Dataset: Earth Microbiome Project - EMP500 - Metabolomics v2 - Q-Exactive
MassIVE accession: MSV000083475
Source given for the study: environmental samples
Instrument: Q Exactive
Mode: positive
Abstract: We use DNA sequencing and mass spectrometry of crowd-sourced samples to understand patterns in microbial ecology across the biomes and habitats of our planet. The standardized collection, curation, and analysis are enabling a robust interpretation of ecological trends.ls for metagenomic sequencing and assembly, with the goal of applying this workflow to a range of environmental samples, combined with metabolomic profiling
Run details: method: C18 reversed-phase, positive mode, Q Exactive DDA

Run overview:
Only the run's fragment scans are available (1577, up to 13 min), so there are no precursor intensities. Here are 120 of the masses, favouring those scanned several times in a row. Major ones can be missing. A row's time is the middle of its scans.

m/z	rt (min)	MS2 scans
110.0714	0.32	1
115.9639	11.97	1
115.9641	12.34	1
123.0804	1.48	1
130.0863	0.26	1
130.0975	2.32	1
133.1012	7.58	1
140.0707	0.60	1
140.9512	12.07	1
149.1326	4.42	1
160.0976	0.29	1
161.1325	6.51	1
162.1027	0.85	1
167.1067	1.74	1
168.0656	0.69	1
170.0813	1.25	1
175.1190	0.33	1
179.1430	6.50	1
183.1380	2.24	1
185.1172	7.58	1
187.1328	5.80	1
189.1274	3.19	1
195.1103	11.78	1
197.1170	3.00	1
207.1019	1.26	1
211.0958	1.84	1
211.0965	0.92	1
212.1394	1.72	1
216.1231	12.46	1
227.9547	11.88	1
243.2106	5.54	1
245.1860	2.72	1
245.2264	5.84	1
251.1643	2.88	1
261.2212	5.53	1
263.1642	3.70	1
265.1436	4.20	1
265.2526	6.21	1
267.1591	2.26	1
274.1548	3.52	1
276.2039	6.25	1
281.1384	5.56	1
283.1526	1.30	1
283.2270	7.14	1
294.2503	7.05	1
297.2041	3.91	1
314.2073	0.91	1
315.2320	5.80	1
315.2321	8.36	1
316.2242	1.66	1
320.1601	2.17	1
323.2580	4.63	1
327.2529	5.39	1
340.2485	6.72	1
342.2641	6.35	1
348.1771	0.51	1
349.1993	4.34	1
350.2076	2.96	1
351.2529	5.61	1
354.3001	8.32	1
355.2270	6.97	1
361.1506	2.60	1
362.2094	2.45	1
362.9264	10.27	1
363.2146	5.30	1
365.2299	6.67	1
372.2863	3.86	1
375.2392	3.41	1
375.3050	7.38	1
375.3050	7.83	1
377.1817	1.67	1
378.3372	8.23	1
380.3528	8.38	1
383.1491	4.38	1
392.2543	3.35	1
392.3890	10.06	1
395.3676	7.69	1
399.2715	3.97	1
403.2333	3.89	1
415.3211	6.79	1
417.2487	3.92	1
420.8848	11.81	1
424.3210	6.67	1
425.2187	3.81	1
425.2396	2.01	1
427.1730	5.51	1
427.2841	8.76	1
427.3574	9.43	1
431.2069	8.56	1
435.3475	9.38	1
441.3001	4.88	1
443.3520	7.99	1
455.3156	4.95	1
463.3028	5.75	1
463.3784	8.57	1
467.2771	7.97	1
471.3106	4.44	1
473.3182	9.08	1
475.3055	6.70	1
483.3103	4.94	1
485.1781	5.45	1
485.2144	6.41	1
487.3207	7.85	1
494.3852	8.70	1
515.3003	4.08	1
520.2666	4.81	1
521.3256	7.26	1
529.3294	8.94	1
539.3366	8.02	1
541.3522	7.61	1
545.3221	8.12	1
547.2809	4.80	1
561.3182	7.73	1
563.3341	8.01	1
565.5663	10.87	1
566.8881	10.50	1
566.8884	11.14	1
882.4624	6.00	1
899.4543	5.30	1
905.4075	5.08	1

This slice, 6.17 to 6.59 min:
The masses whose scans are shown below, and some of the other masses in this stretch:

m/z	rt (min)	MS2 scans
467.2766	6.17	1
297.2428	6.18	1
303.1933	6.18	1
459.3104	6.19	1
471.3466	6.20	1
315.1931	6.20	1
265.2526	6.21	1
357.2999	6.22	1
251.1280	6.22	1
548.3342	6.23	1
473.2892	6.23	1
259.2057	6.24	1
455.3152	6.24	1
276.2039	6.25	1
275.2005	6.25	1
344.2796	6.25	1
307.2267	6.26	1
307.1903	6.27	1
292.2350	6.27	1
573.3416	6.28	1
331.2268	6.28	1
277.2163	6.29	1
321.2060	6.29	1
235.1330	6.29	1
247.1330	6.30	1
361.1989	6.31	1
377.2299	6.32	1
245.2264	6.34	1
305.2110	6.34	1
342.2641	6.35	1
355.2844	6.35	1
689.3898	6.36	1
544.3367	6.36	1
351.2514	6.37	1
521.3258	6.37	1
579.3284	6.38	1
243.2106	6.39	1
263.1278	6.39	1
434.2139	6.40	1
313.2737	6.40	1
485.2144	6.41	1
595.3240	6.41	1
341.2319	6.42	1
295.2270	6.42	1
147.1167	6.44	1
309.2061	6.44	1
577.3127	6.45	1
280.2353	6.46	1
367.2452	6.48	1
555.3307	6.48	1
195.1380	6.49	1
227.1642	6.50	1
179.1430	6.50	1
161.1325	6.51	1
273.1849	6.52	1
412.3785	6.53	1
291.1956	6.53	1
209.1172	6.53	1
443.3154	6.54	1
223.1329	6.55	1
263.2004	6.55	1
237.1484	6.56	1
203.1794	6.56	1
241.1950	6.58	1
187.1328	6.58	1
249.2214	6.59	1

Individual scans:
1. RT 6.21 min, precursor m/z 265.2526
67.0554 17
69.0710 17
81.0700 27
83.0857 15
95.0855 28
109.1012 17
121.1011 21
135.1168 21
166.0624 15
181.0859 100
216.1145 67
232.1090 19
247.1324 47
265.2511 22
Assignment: The ion is C18H33O+. Much of the strong signal is not assigned to this ion.

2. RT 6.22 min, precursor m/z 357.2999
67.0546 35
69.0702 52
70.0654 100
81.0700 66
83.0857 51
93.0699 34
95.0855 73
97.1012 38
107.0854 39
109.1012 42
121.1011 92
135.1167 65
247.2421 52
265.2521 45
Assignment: Formula C21H40O4 ([M+H]+), rings plus double bonds: 2. No structure assigned.
Peak assignments: 67.0546 C5H7+ | 69.0702 C5H9+ | 81.0700 C6H9+ | 83.0857 C6H11+ | 93.0699 C7H9+ | 95.0855 C7H11+ | 97.1012 C7H13+ | 107.0854 C8H11+ | 109.1012 C8H13+ | 247.2421 C18H31+ | 265.2521 C18H33O+ (C3H8O3 lost)

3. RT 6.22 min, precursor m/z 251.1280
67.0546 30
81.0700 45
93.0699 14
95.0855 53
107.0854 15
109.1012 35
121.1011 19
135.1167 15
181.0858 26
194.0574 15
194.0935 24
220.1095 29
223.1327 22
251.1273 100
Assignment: The ion is C14H19O4+. (p = 1.00).
Peak assignments: 67.0546 C5H7+ (C9H12O4 lost) | 81.0700 C6H9+ (C8H10O4 lost) | 93.0699 C7H9+ (C7H10O4 lost) | 95.0855 C7H11+ (C7H8O4 lost) | 107.0854 C8H11+ (C6H8O4 lost) | 109.1012 C8H13+ (C6H6O4 lost) | 181.0858 C10H13O3+ (C4H6O lost) | 194.0574 C10H10O4+• | 194.0935 C11H14O3+• | 220.1095 C13H16O3+• | 223.1327 C13H19O3+ (CO lost) | 251.1273 C14H19O4+ (precursor)

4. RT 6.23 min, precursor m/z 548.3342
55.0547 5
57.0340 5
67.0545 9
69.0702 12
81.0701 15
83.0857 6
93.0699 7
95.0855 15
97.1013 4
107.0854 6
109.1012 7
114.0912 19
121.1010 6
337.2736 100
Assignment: Ion C27H51NO8P+, likely [M+H]+ of C27H50NO8P; structure open. (p = 0.89). Likely class: Glycerophospholipids.
Candidates for C27H50NO8P [M+H]+, with the chance of each: 0.47 CCCCCC=CCC=CCCCCCCCC(=O)OCC(O)COP(=O)(O)OCCNC(=O)CCC | 0.53 other
Peak assignments: 55.0547 C4H7+ | 57.0340 C3H5O+ | 67.0545 C5H7+ | 69.0702 C5H9+ | 81.0701 C6H9+ | 83.0857 C6H11+ | 93.0699 C7H9+ | 95.0855 C7H11+ | 97.1013 C7H13+ | 107.0854 C8H11+ | 109.1012 C8H13+ | 114.0912 C6H12NO+ | 337.2736 C21H37O3+

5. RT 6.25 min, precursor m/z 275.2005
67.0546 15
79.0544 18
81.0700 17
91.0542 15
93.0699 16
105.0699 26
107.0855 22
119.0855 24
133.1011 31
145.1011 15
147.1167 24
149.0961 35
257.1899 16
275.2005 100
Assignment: The ion is C18H27O2+. (p = 1.00). Likely class: Fatty Acyls. Possibly formed in the source.
Peak assignments: 67.0546 C5H7+ | 79.0544 C6H7+ (C12H20O2 lost) | 81.0700 C6H9+ (C12H18O2 lost) | 91.0542 C7H7+ (C11H20O2 lost) | 93.0699 C7H9+ (C11H18O2 lost) | 105.0699 C8H9+ (C10H18O2 lost) | 107.0855 C8H11+ (C10H16O2 lost) | 119.0855 C9H11+ (C9H16O2 lost) | 145.1011 C11H13+ (C7H14O2 lost) | 147.1167 C11H15+ (C7H12O2 lost) | 149.0961 C10H13O+ (C8H14O lost) | 257.1899 C18H25O+ (H2O lost) | 275.2005 C18H27O2+ (precursor)

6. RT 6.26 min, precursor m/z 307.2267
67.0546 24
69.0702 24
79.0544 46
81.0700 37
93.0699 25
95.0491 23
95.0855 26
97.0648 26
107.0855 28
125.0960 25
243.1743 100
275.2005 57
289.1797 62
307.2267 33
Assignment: The ion is C19H31O3+. (p = 1.00).
Peak assignments: 67.0546 C5H7+ | 69.0702 C5H9+ | 79.0544 C6H7+ | 81.0700 C6H9+ | 93.0699 C7H9+ | 95.0491 C6H7O+ | 95.0855 C7H11+ | 97.0648 C6H9O+ | 107.0855 C8H11+ | 125.0960 C8H13O+ (C11H18O2 lost) | 243.1743 C17H23O+ | 275.2005 C18H27O2+ (CH4O lost) | 307.2267 C19H31O3+ (precursor)

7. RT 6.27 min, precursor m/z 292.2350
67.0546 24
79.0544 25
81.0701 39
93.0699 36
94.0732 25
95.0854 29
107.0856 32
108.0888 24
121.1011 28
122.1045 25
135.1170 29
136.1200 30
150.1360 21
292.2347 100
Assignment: The ion is C19H31O2+. What was isolated is the M+1 isotope of that ion. (p = 0.98)

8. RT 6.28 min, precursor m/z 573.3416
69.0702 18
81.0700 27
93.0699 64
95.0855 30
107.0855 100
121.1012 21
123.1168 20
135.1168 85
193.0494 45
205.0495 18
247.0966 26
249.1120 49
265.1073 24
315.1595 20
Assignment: A weak lead: LPI O-17:0, C26H53O11P, [M+H]+. A better scan would help confirm this. (p = 0.65).
Peak assignments: 69.0702 C5H9+ | 81.0700 C6H9+ | 93.0699 C7H9+ | 95.0855 C7H11+ | 107.0855 C8H11+ | 123.1168 C9H15+ | 193.0494 C10H9O4+ | 205.0495 C11H9O4+ | 247.0966 C14H15O4+ | 249.1120 C14H17O4+ | 265.1073 C14H17O5+ | 315.1595 C19H23O4+

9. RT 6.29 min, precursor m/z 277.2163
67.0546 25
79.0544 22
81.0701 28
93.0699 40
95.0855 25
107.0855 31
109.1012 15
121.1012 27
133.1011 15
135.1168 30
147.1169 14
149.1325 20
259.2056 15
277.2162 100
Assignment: The ion is C18H29O2+. Possibly formed in the source. (p = 1.00).
Peak assignments: 67.0546 C5H7+ | 79.0544 C6H7+ (C12H22O2 lost) | 81.0701 C6H9+ (C12H20O2 lost) | 93.0699 C7H9+ (C11H20O2 lost) | 95.0855 C7H11+ (C11H18O2 lost) | 107.0855 C8H11+ (C10H18O2 lost) | 109.1012 C8H13+ (C10H16O2 lost) | 147.1169 C11H15+ (C7H14O2 lost) | 149.1325 C11H17+ (C7H12O2 lost) | 259.2056 C18H27O+ (H2O lost) | 277.2162 C18H29O2+ (precursor)

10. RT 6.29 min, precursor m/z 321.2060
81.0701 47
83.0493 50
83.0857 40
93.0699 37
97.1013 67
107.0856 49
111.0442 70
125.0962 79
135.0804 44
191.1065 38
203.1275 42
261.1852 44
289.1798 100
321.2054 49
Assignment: A weak lead: FA 18:5;O2 methyl ester, C19H28O4, [M+H]+. (p = 0.66).
Peak assignments: 81.0701 C6H9+ | 83.0493 C5H7O+ | 83.0857 C6H11+ | 93.0699 C7H9+ | 97.1013 C7H13+ | 107.0856 C8H11+ | 111.0442 C6H7O2+ | 125.0962 C8H13O+ (C11H16O3 lost) | 135.0804 C9H11O+ (C10H18O3 lost) | 191.1065 C12H15O2+ (C7H14O2 lost) | 203.1275 C10H19O4+ (C9H10 lost) | 261.1852 C17H25O2+ (C2H4O2 lost) | 289.1798 C18H25O3+ (CH4O lost) | 321.2054 C19H29O4+ (precursor)

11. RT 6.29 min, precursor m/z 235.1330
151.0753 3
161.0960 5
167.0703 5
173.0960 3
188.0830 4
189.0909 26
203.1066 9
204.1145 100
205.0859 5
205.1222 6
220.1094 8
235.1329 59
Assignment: The ion is C14H19O3+. (p = 1.00).
Peak assignments: 161.0960 C11H13O+ (C3H6O2 lost) | 167.0703 C9H11O3+ (C5H8 lost) | 189.0909 C12H13O2+ (C2H6O lost) | 203.1066 C13H15O2+ (CH4O lost) | 204.1145 C13H16O2+• | 205.0859 C12H13O3+ (C2H6 lost) | 205.1222 C13H17O2+ (CH2O lost) | 235.1329 C14H19O3+ (precursor)

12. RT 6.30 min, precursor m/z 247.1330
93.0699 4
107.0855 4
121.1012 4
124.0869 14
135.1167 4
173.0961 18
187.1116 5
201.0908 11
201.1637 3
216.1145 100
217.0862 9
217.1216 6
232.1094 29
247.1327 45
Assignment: Ion C15H19O3+, likely [M+H]+ of C15H18O3; structure open. (p = 0.72).
Peak assignments: 93.0699 C7H9+ (C8H10O3 lost) | 173.0961 C12H13O+ (C3H6O2 lost) | 187.1116 C13H15O+ (C2H4O2 lost) | 201.0908 C13H13O2+ (C2H6O lost) | 216.1145 C14H16O2+• | 217.0862 C13H13O3+ (C2H6 lost) | 217.1216 C14H17O2+ (CH2O lost) | 232.1094 C14H16O3+• | 247.1327 C15H19O3+ (precursor)

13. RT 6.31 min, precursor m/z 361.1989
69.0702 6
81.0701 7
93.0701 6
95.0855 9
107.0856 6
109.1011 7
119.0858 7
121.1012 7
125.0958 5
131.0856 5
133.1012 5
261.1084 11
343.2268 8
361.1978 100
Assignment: Ion formula probably C19H30NaO5+. This ion alone may not settle the call. (p = 0.90).
Peak assignments: 69.0702 C5H9+ | 81.0701 C6H9+ | 93.0701 C7H9+ | 95.0855 C7H11+ | 107.0856 C8H11+ | 109.1011 C8H13+ | 119.0858 C9H11+ | 125.0958 C8H13O+ | 131.0856 C10H11+ | 361.1978 C19H30NaO5+ (precursor)

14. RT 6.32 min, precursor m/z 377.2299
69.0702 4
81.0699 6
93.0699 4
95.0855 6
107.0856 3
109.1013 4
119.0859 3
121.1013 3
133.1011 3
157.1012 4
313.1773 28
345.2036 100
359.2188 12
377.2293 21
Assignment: Ion C20H34NaO5+, likely [M+Na]+ of C20H34O5; structure open. (p = 0.85).
Peak assignments: 81.0699 C6H9+ | 93.0699 C7H9+ | 95.0855 C7H11+ | 345.2036 C19H30NaO4+ (CH4O lost) | 359.2188 C20H32NaO4+ (H2O lost) | 377.2293 C20H34NaO5+ (precursor)

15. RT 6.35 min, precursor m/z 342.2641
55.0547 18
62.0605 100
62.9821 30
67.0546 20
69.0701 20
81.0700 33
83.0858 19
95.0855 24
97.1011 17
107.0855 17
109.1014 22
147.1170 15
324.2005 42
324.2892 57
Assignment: Ion formula probably C19H36NO4+. (p = 0.78).
Peak assignments: 55.0547 C4H7+ | 62.0605 C2H8NO+ | 67.0546 C5H7+ | 69.0701 C5H9+ | 81.0700 C6H9+ | 83.0858 C6H11+ | 95.0855 C7H11+ | 97.1011 C7H13+ | 107.0855 C8H11+ | 109.1014 C8H13+ | 147.1170 C11H15+

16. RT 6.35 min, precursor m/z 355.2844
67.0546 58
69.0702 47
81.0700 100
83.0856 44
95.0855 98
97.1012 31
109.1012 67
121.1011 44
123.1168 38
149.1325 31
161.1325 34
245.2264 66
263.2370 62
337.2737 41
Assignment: Ion C21H39O4+, likely [M+H]+ of C21H38O4; structure open. (p = 0.97).
Peak assignments: 67.0546 C5H7+ | 69.0702 C5H9+ | 81.0700 C6H9+ | 83.0856 C6H11+ | 95.0855 C7H11+ | 97.1012 C7H13+ | 109.1012 C8H13+ | 123.1168 C9H15+ | 149.1325 C11H17+ | 161.1325 C12H17+ | 245.2264 C18H29+ | 263.2370 C18H31O+ (C3H8O3 lost) | 337.2737 C21H37O3+ (H2O lost)

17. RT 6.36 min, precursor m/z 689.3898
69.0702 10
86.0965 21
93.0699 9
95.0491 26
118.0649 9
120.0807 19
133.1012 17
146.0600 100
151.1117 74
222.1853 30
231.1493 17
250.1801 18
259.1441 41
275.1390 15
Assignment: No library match. No formula scored well. By mass alone: 151.1117 C10H15O+, 120.0807 C8H10N+, 118.0649 C8H8N+, 95.0491 C6H7O+, 93.0699 C7H9+, 86.0965 C5H12N+, 69.0702 C5H9+.

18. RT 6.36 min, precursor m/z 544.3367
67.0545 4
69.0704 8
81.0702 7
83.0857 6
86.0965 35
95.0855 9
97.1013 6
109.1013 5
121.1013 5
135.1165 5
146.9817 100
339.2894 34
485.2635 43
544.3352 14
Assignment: Likely the lipid LPC 18:1 (C26H52NO7P, [M+Na]+). (p = 0.90).
Peak assignments: 67.0545 C5H7+ | 69.0704 C5H9+ | 81.0702 C6H9+ | 83.0857 C6H11+ | 86.0965 C5H12N+ | 95.0855 C7H11+ | 97.1013 C7H13+ | 109.1013 C8H13+ | 146.9817 C2H5NaO4P+ | 339.2894 C21H39O3+ | 485.2635 C23H43NaO7P+ (C3H9N lost) | 544.3352 C26H52NNaO7P+ (precursor)

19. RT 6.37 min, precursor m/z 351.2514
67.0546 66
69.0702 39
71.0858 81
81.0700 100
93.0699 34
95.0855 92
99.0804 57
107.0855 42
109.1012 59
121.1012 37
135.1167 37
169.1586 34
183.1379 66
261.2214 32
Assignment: Ion formula probably C21H35O4+. (p = 0.80).
Peak assignments: 67.0546 C5H7+ | 69.0702 C5H9+ | 71.0858 C5H11+ | 81.0700 C6H9+ | 93.0699 C7H9+ | 95.0855 C7H11+ | 99.0804 C6H11O+ | 107.0855 C8H11+ | 109.1012 C8H13+ | 169.1586 C11H21O+ (C10H14O3 lost) | 183.1379 C11H19O2+ (C10H16O2 lost) | 261.2214 C18H29O+ (C3H6O3 lost)

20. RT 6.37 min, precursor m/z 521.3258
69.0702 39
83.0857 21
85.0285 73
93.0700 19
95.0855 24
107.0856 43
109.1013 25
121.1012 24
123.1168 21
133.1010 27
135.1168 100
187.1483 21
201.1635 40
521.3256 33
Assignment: Ion formula probably C31H46NaO5+. This ion alone may not settle the call. (p = 0.55).
Peak assignments: 69.0702 C5H9+ | 83.0857 C6H11+ | 85.0285 C4H5O2+ | 93.0700 C7H9+ | 95.0855 C7H11+ | 107.0856 C8H11+ | 109.1013 C8H13+ | 123.1168 C9H15+ | 187.1483 C14H19+ | 201.1635 C15H21+ | 521.3256 C31H46NaO5+ (precursor)

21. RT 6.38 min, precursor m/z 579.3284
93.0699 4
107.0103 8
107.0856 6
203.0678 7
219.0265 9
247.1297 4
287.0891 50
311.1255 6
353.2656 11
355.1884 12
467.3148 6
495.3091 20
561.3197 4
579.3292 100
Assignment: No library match. Ranked ion formulas (unconfirmed): C33H48NaO7+ 0.38. By mass alone: 107.0856 C8H11+, 93.0699 C7H9+.

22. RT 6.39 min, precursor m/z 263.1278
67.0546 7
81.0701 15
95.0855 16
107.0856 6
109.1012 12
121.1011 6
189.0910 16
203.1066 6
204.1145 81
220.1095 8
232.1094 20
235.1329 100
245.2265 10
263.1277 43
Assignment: The ion is C15H19O4+. (p = 1.00).
Peak assignments: 67.0546 C5H7+ (C10H12O4 lost) | 81.0701 C6H9+ (C9H10O4 lost) | 95.0855 C7H11+ (C8H8O4 lost) | 107.0856 C8H11+ (C7H8O4 lost) | 109.1012 C8H13+ (C7H6O4 lost) | 189.0910 C12H13O2+ (C3H6O2 lost) | 203.1066 C13H15O2+ (C2H4O2 lost) | 204.1145 C13H16O2+• | 232.1094 C14H16O3+• | 235.1329 C14H19O3+ (CO lost) | 263.1277 C15H19O4+ (precursor)

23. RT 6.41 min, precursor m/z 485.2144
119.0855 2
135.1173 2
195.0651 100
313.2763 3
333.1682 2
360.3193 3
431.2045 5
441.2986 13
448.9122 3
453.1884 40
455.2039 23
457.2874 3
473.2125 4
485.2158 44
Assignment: The ion is C25H34NaO8+. (p = 0.94).
Peak assignments: 195.0651 C10H11O4+ | 431.2045 C22H32NaO7+ (C3H2O lost) | 453.1884 C24H30NaO7+ (CH4O lost) | 455.2039 C24H32NaO7+ (CH2O lost) | 485.2158 C25H34NaO8+ (precursor)

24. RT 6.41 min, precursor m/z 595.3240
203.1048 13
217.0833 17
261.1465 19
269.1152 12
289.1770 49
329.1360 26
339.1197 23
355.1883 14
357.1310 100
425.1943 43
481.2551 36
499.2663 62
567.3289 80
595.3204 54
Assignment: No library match. Ranked ion formulas (unconfirmed): C33H48NaO8+ 0.28. Losses from the precursor: CO to 567.3289.

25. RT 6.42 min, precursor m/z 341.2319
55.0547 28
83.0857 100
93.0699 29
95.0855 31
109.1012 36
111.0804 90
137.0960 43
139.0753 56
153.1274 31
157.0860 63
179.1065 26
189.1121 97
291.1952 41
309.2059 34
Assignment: The ion is C19H33O5+. (p = 0.98).
Peak assignments: 55.0547 C4H7+ | 83.0857 C6H11+ | 93.0699 C7H9+ | 95.0855 C7H11+ | 109.1012 C8H13+ | 111.0804 C7H11O+ | 137.0960 C9H13O+ | 139.0753 C8H11O2+ | 153.1274 C10H17O+ (C9H16O4 lost) | 157.0860 C8H13O3+ (C11H20O2 lost) | 179.1065 C11H15O2+ (C8H18O3 lost) | 189.1121 C9H17O4+ (C10H16O lost) | 291.1952 C18H27O3+ | 309.2059 C18H29O4+ (CH4O lost)

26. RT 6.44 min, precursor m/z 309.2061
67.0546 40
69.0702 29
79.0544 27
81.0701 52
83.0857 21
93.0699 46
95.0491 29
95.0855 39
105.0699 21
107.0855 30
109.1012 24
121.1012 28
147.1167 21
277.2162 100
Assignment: The ion is C18H29O4+. (p = 1.00).
Peak assignments: 67.0546 C5H7+ | 69.0702 C5H9+ | 79.0544 C6H7+ | 81.0701 C6H9+ | 83.0857 C6H11+ | 93.0699 C7H9+ | 95.0491 C6H7O+ | 95.0855 C7H11+ | 105.0699 C8H9+ | 107.0855 C8H11+ | 109.1012 C8H13+ | 147.1167 C11H15+ (C7H14O4 lost)

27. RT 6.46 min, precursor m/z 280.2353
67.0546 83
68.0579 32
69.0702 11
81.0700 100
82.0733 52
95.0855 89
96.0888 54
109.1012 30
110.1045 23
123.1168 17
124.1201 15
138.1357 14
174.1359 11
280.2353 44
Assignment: The ion is C18H31O2+. What was isolated is the M+1 isotope of that ion. (p = 0.98)

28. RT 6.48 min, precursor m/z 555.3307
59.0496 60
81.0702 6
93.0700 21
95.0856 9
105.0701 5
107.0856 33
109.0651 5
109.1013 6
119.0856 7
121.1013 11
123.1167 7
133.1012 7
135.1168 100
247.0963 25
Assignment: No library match. Ranked ion formulas (unconfirmed): C33H47O7+ 0.26. By mass alone: 123.1167 C9H15+, 119.0856 C9H11+, 109.1013 C8H13+, 107.0856 C8H11+, 105.0701 C8H9+, 95.0856 C7H11+, 93.0700 C7H9+, 81.0702 C6H9+, 59.0496 C3H7O+.

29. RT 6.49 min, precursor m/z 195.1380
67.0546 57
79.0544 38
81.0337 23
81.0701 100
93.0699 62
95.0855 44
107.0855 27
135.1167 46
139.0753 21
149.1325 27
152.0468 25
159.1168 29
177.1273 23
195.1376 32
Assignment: The ion is C12H19O2+. (p = 1.00).
Peak assignments: 67.0546 C5H7+ (C7H12O2 lost) | 79.0544 C6H7+ (C6H12O2 lost) | 81.0337 C5H5O+ (C7H14O lost) | 81.0701 C6H9+ (C6H10O2 lost) | 93.0699 C7H9+ (C5H10O2 lost) | 95.0855 C7H11+ (C5H8O2 lost) | 107.0855 C8H11+ (C4H8O2 lost) | 139.0753 C8H11O2+ (C4H8 lost) | 149.1325 C11H17+ (CH2O2 lost) | 159.1168 C12H15+ (2 H2O lost) | 177.1273 C12H17O+ (H2O lost) | 195.1376 C12H19O2+ (precursor)

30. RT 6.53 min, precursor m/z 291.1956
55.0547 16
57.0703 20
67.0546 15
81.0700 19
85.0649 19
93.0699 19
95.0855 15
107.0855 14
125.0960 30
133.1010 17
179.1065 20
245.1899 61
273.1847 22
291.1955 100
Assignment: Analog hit: FA 18:3;O | [M+H-H2O]+ | delta +13.9793 | +O -H2. That gives C18H27O3+. The formula is firmer than the structure.
Peak assignments: 55.0547 C4H7+ | 57.0703 C4H9+ | 67.0546 C5H7+ | 81.0700 C6H9+ | 85.0649 C5H9O+ | 93.0699 C7H9+ (C11H18O3 lost) | 95.0855 C7H11+ (C11H16O3 lost) | 107.0855 C8H11+ (C10H16O3 lost) | 125.0960 C8H13O+ (C10H14O2 lost) | 179.1065 C11H15O2+ (C7H12O lost) | 245.1899 C17H25O+ (CH2O2 lost) | 291.1955 C18H27O3+ (precursor)

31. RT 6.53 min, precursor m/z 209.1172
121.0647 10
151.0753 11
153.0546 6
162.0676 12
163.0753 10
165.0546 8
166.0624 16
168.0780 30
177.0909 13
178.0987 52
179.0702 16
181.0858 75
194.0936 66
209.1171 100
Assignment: The ion is C12H17O3+. (p = 1.00).
Peak assignments: 121.0647 C8H9O+ (C4H8O2 lost) | 151.0753 C9H11O2+ (C3H6O lost) | 153.0546 C8H9O3+ (C4H8 lost) | 162.0676 C10H10O2+• | 163.0753 C10H11O2+ (C2H6O lost) | 165.0546 C9H9O3+ (C3H8 lost) | 166.0624 C9H10O3+• | 168.0780 C9H12O3+• | 177.0909 C11H13O2+ (CH4O lost) | 178.0987 C11H14O2+• | 179.0702 C10H11O3+ (C2H6 lost) | 181.0858 C10H13O3+ (C2H4 lost) | 194.0936 C11H14O3+• | 209.1171 C12H17O3+ (precursor)

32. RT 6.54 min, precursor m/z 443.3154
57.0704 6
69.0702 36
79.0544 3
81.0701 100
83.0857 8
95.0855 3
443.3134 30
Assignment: Ion C28H43O4+, likely [M+H]+ of C28H42O4; structure open. (p = 0.86).
Peak assignments: 57.0704 C4H9+ | 69.0702 C5H9+ | 81.0701 C6H9+ | 83.0857 C6H11+ | 443.3134 C28H43O4+ (precursor)

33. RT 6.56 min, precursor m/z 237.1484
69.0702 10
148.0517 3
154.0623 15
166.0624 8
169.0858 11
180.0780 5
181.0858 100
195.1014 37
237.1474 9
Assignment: The ion is C14H21O3+. (p = 1.00).
Peak assignments: 69.0702 C5H9+ (C9H12O3 lost) | 154.0623 C8H10O3+• | 169.0858 C9H13O3+ (C5H8 lost) | 181.0858 C10H13O3+ (C4H8 lost) | 195.1014 C11H15O3+ (C3H6 lost) | 237.1474 C14H21O3+ (precursor)

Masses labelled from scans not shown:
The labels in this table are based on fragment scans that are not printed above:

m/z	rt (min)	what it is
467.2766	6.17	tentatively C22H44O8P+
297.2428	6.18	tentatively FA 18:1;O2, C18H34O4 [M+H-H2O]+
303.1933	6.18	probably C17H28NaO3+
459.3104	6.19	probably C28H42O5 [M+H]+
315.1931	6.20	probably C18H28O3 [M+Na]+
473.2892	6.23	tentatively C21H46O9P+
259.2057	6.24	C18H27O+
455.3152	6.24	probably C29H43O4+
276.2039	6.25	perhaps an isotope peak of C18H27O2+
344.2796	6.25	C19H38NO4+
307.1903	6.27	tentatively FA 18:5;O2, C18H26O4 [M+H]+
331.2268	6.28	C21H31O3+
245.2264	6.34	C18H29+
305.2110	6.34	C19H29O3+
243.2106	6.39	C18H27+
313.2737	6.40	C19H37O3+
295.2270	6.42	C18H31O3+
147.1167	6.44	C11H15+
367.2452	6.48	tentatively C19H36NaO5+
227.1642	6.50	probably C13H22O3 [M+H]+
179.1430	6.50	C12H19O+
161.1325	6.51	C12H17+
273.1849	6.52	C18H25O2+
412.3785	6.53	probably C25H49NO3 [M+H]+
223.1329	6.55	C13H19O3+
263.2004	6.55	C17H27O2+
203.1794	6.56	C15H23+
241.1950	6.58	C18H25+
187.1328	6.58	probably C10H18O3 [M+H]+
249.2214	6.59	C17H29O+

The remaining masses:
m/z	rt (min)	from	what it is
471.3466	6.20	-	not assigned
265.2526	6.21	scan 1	probably C18H33O+ (the spectrum may be mixed)
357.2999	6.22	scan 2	probably C21H40O4 [M+H]+
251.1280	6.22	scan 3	C14H19O4+
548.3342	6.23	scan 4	probably C27H50NO8P [M+H]+
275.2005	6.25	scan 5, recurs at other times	C18H27O2+ (perhaps background, or a peak's tail)
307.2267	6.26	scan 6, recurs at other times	C19H31O3+ (perhaps background, or a peak's tail)
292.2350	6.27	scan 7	perhaps an isotope peak of C19H31O2+
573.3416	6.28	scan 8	tentatively LPI O-17:0, C26H53O11P [M+H]+
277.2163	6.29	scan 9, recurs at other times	C18H29O2+ (perhaps background, or a peak's tail)
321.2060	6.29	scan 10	tentatively FA 18:5;O2 methyl ester, C19H28O4 [M+H]+
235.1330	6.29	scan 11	C14H19O3+
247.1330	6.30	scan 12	probably C15H18O3 [M+H]+
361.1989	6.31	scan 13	tentatively C19H30NaO5+
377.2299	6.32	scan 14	probably C20H34O5 [M+Na]+
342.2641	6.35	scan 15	tentatively C19H36NO4+
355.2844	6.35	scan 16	probably C21H38O4 [M+H]+
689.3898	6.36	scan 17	not assigned
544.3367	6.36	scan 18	likely LPC 18:1, C26H52NO7P [M+Na]+
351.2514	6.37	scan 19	tentatively C21H35O4+
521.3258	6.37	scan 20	tentatively C31H46NaO5+
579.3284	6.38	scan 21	not assigned
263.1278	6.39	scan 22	C15H19O4+
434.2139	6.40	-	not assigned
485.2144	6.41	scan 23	C25H34NaO8+
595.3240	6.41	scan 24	not assigned
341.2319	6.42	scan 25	C19H33O5+
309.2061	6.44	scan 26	C18H29O4+
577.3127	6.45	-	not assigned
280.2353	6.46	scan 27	perhaps an isotope peak of C18H31O2+
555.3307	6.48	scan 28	not assigned
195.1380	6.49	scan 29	C12H19O2+
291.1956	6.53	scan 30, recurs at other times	C18H27O3+ (perhaps background, or a peak's tail)
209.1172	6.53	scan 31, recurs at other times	C12H17O3+ (perhaps background, or a peak's tail)
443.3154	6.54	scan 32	probably C28H42O4 [M+H]+
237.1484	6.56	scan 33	C14H21O3+